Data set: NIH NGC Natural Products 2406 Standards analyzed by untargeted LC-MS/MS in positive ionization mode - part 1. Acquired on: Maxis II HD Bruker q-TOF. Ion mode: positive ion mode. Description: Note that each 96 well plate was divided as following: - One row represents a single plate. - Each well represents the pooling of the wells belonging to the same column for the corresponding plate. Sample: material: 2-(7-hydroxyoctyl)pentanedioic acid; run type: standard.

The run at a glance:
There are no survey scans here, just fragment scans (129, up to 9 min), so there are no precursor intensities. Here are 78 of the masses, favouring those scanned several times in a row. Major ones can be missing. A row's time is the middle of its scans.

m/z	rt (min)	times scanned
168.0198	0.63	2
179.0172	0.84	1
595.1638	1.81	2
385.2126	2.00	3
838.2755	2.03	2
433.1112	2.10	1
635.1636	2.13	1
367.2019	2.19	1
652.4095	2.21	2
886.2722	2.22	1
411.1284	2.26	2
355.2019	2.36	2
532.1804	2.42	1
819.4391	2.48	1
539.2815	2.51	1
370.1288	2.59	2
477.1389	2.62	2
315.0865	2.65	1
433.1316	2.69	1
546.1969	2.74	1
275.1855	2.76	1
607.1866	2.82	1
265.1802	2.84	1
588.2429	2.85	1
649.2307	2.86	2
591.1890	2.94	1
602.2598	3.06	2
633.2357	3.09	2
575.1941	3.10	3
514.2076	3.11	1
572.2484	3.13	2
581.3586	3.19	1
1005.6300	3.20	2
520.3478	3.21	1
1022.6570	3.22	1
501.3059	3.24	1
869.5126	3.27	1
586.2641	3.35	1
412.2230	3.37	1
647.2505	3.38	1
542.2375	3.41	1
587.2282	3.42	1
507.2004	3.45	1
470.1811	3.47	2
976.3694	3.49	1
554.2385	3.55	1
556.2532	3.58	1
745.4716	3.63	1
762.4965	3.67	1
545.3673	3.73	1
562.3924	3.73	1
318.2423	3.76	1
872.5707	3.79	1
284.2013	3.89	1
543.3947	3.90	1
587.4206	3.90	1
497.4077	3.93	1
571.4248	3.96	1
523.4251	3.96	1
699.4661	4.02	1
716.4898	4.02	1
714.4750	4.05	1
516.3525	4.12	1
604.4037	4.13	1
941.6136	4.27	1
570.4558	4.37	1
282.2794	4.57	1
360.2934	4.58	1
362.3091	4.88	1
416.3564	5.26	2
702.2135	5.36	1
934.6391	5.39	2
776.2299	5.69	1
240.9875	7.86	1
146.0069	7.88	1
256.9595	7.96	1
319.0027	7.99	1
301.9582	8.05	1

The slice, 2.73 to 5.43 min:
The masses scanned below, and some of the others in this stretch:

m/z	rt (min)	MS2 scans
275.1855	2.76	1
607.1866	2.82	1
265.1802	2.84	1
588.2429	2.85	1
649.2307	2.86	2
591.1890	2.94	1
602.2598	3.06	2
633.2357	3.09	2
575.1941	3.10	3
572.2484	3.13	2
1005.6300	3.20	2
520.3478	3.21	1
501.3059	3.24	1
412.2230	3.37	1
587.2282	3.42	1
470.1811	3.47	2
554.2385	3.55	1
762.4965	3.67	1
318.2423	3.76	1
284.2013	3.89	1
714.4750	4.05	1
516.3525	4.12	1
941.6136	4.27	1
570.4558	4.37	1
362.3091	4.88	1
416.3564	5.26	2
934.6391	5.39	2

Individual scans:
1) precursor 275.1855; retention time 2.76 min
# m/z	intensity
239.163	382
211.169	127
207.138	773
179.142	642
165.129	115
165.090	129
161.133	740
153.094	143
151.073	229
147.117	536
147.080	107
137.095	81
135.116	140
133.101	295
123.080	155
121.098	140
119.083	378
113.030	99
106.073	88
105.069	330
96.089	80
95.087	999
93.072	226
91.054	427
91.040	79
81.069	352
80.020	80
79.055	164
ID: Ion formula probably C14H27O5+. Estimated probability 0.54.
Peak formulas, by exact mass: 79.055 C6H7+; 81.069 C6H9+; 91.040 C3H7O3+; 91.054 C7H7+; 93.072 C7H9+; 95.087 C7H11+; 105.069 C8H9+; 123.080 C8H11O+; 133.101 C10H13+; 135.116 C10H15+; 137.095 C9H13O+; 147.080 C10H11O+; 147.117 C11H15+; 161.133 C12H17+; 165.129 C11H17O+; 179.142 C12H19O+; 207.138 C13H19O2+; 211.169 C13H23O2+ (loss of CH2O2 + H2O); 239.163 C14H23O3+ (loss of 2 H2O)

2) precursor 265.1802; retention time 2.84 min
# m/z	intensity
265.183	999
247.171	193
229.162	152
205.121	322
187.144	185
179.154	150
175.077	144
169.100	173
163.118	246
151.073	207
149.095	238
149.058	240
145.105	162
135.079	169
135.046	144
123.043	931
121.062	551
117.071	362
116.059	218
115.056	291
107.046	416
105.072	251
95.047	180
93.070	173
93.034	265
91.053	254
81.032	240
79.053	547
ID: Composition C16H25O3+; not identified further. Estimated probability 1.00.
Peak formulas, by exact mass: 79.053 C6H7+; 81.032 C5H5O+; 91.053 C7H7+; 93.034 C6H5O+; 93.070 C7H9+; 95.047 C6H7O+; 115.056 C9H7+; 117.071 C9H9+; 123.043 C7H7O2+; 135.046 C8H7O2+; 135.079 C9H11O+; 149.095 C10H13O+; 169.100 C13H13+; 205.121 C13H17O2+ (loss of C3H8O); 247.171 C16H23O2+ (loss of H2O); 265.183 precursor

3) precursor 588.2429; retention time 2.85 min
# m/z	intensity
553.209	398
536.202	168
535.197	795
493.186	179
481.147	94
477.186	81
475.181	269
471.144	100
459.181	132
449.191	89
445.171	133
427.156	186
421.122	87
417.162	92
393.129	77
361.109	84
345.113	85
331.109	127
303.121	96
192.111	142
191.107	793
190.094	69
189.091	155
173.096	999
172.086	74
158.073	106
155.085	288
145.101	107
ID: Ion formula probably C30H38NO11+. Estimated probability 0.52.
Peak formulas, by exact mass: 145.101 C11H13+; 155.085 C12H11+; 173.096 C12H13O+; 189.091 C12H13O2+; 191.107 C12H15O2+; 303.121 C17H19O5+; 361.109 C15H21O10+; 393.129 C23H21O6+; 445.171 C20H29O11+; 471.144 C28H23O7+; 493.186 C28H29O8+; 535.197 C30H31O9+ (loss of 2 H2O + NH3); 553.209 C30H33O10+ (loss of H2O + NH3)

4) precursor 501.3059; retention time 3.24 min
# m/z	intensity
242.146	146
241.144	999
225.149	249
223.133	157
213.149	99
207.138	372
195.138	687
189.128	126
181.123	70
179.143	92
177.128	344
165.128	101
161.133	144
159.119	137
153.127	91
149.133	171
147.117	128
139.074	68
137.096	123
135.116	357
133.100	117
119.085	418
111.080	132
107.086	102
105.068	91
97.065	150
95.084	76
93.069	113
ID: Ion formula probably C26H45O9+. Estimated probability 0.54.
Peak formulas, by exact mass: 93.069 C7H9+; 95.084 C7H11+; 97.065 C6H9O+; 105.068 C8H9+; 107.086 C8H11+; 111.080 C7H11O+; 119.085 C9H11+; 133.100 C10H13+; 135.116 C10H15+; 137.096 C9H13O+; 139.074 C8H11O2+; 147.117 C11H15+; 149.133 C11H17+; 153.127 C10H17O+; 161.133 C12H17+; 165.128 C11H17O+; 177.128 C12H17O+; 179.143 C12H19O+; 181.123 C11H17O2+; 189.128 C13H17O+; 195.138 C12H19O2+; 207.138 C13H19O2+; 213.149 C12H21O3+; 223.133 C13H19O3+; 225.149 C13H21O3+; 241.144 C13H21O4+

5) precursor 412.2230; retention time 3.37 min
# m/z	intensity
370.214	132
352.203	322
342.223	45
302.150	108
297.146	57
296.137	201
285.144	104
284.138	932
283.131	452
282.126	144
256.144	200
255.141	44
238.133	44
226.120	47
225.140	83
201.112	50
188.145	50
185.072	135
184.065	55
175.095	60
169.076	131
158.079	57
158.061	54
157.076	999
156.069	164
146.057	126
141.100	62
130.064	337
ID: Ion formula probably C23H30N3O4+. Estimated probability 0.65.
Peak formulas, by exact mass: 130.064 C9H8N+; 157.076 C10H9N2+; 158.061 C10H8NO+; 169.076 C11H9N2+; 185.072 C11H9N2O+; 188.145 C13H18N+; 201.112 C10H17O4+; 225.140 C15H17N2+; 226.120 C10H16N3O3+; 238.133 C15H16N3+; 256.144 C15H18N3O+; 283.131 C18H19O3+; 284.138 C16H18N3O2+; 296.137 C17H18N3O2+; 297.146 C19H21O3+; 302.150 C16H20N3O3+; 352.203 C21H26N3O2+ (loss of C2H4O2); 370.214 C21H28N3O3+ (loss of C2H2O)

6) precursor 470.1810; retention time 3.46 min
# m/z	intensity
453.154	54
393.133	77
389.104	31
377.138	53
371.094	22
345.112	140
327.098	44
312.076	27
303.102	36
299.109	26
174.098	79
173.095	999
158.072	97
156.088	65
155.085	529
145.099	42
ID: Likely COC(=O)C1(Cc2ccc3c(c2)C=CC(C)(C)O3)OC(=O)C(OC)=C1c1ccc(O)c(O)c1 or a close isomer (C25H24O8, [M+NH4]+). Estimated probability 0.76. Likely class: Benzopyrans.
Chance of each structure for C25H24O8 [M+NH4]+: COC(=O)C1(Cc2ccc3c(c2)C=CC(C)(C)O3)OC(=O)C(OC)=C1c1ccc(O)c(O)c1: 0.44; something else: 0.56
Peak formulas, by exact mass: 145.099 C11H13+; 155.085 C12H11+; 173.095 C12H13O+; 345.112 C22H17O4+; 377.138 C23H21O5+ (loss of C2H7NO3); 393.133 C23H21O6+ (loss of C2H7NO2); 453.154 C25H25O8+ (loss of NH3)

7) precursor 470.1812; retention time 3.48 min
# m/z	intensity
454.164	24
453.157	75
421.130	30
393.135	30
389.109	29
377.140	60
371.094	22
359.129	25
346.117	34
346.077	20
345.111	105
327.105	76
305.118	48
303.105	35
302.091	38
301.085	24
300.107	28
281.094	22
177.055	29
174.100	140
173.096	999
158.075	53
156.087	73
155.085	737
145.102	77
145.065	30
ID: Likely COC(=O)C1(Cc2ccc3c(c2)C=CC(C)(C)O3)OC(=O)C(OC)=C1c1ccc(O)c(O)c1 or a close isomer (C25H24O8, [M+NH4]+). Estimated probability 0.75. Likely class: Benzopyrans.
Chance of each structure for C25H24O8 [M+NH4]+: COC(=O)C1(Cc2ccc3c(c2)C=CC(C)(C)O3)OC(=O)C(OC)=C1c1ccc(O)c(O)c1: 0.44; something else: 0.56
Peak formulas, by exact mass: 145.102 C11H13+; 155.085 C12H11+; 173.096 C12H13O+; 305.118 C20H17O3+; 345.111 C22H17O4+; 377.140 C23H21O5+ (loss of C2H7NO3); 453.157 C25H25O8+ (loss of NH3)

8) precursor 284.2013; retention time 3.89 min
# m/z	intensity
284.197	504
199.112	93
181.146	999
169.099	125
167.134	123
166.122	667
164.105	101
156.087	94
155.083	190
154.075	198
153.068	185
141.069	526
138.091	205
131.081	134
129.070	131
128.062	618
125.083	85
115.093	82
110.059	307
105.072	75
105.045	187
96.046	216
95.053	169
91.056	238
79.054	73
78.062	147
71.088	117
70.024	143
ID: Ion formula probably C19H26NO+. Estimated probability 0.67.
Peak formulas, by exact mass: 79.054 C6H7+; 91.056 C7H7+; 96.046 C5H6NO+; 105.072 C8H9+; 110.059 C6H8NO+; 129.070 C10H9+; 138.091 C8H12NO+; 141.069 C11H9+; 166.122 C10H16NO+; 199.112 C14H15O+ (loss of C5H11N)

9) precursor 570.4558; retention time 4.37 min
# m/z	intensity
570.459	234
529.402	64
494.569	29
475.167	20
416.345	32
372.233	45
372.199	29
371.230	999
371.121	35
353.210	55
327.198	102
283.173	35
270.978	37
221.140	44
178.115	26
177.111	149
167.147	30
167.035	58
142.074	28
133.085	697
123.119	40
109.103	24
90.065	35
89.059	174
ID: C29H64NO9+; most likely C29H60O9 as [M+NH4]+. No structure assigned. Estimated probability 0.92.
Chance of each structure for C29H60O9 [M+NH4]+: CCCCCCCCCCCC(C)OCCOCCOCCOCCOCCOCCOCCOCCO: 0.23; CCCCCCCCCCCCCOCCOCCOCCOCCOCCOCCOCCOCCO: 0.06; CCCCCCC(CCCCCC)OCCOCCOCCOCCOCCOCCOCCOCCO (in silico): 0.03; something else: 0.68
Peak formulas, by exact mass: 89.059 C4H9O2+; 133.085 C6H13O3+; 167.035 C8H7O4+; 177.111 C8H17O4+; 221.140 C10H21O5+; 327.198 C14H31O8+; 371.230 C16H35O9+; 570.459 precursor

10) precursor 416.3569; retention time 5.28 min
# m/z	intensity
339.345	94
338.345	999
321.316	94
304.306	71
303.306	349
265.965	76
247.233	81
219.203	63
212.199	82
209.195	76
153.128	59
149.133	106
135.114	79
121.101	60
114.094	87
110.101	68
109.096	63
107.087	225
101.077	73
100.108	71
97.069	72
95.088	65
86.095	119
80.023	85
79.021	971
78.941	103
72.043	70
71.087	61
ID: Ion formula probably C27H46NO2+. This scan alone may not settle the call.

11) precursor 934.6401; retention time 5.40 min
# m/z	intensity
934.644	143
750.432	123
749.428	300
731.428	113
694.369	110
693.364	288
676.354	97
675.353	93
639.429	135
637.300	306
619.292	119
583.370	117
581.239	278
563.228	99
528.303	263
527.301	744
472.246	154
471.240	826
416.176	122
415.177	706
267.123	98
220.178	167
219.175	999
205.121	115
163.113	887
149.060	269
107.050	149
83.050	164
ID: [M+NH4]+ of C56H84O10, probably CC(C)(C)c1cc(CCC(=O)OCC(CO)(COC(=O)CCc2cc(C(C)(C)C)c(O)c(C(C)(C)C)c2)COC(=O)CCc2cc(C(C)(C)C)c(O)c(C(C)(C)C)c2)cc(C(C)(C)C)c1O. Estimated probability 0.74.
Chance of each structure for C56H84O10 [M+NH4]+: CC(C)(C)c1cc(CCC(=O)OCC(CO)(COC(=O)CCc2cc(C(C)(C)C)c(O)c(C(C)(C)C)c2)COC(=O)CCc2cc(C(C)(C)C)c(O)c(C(C)(C)C)c2)cc(C(C)(C)C)c1O: 0.74; something else: 0.26
Peak formulas, by exact mass: 83.050 C5H7O+; 107.050 C7H7O+ hydroxybenzyl; 149.060 C9H9O2+; 163.113 C11H15O+; 205.121 C13H17O2+; 219.175 C15H23O+; 267.123 C14H19O5+; 415.177 C23H27O7+; 471.240 C27H35O7+; 527.301 C31H43O7+; 581.239 C32H37O10+; 637.300 C36H45O10+; 639.429 C39H59O7+; 693.364 C40H53O10+; 749.428 C44H61O10+; 934.644 precursor

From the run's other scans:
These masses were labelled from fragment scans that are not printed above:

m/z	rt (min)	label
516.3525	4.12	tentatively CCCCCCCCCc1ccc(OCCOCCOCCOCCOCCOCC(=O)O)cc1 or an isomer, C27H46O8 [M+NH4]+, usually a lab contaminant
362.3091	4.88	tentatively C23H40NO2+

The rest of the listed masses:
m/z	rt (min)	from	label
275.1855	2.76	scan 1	tentatively C14H27O5+
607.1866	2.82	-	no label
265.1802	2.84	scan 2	C16H25O3+
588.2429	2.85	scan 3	tentatively C30H38NO11+
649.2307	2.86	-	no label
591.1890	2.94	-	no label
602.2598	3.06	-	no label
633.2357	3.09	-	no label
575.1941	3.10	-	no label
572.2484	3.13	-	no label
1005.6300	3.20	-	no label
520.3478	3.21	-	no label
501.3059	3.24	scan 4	tentatively C26H45O9+
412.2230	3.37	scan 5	tentatively C23H30N3O4+
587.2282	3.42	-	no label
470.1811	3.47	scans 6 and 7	likely COC(=O)C1(Cc2ccc3c(c2)C=CC(C)(C)O3)OC(=O)C(OC)=C1c1ccc(O)c(O)c1 or an isomer, C25H24O8 [M+NH4]+
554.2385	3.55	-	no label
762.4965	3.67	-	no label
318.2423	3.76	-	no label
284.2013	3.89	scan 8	tentatively C19H26NO+
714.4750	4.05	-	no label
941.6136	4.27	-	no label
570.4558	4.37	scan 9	probably C29H60O9 [M+NH4]+
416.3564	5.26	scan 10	tentatively C27H46NO2+
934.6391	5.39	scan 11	likely CC(C)(C)c1cc(CCC(=O)OCC(CO)(COC(=O)CCc2cc(C(C)(C)C)c(O)c(C(C)(C)C)c2)COC(=O)CCc2cc(C(C)(C)C)c(O)c(C(C)(C)C)c2)cc(C(C)(C)C)c1O, C56H84O10 [M+NH4]+, usually a lab contaminant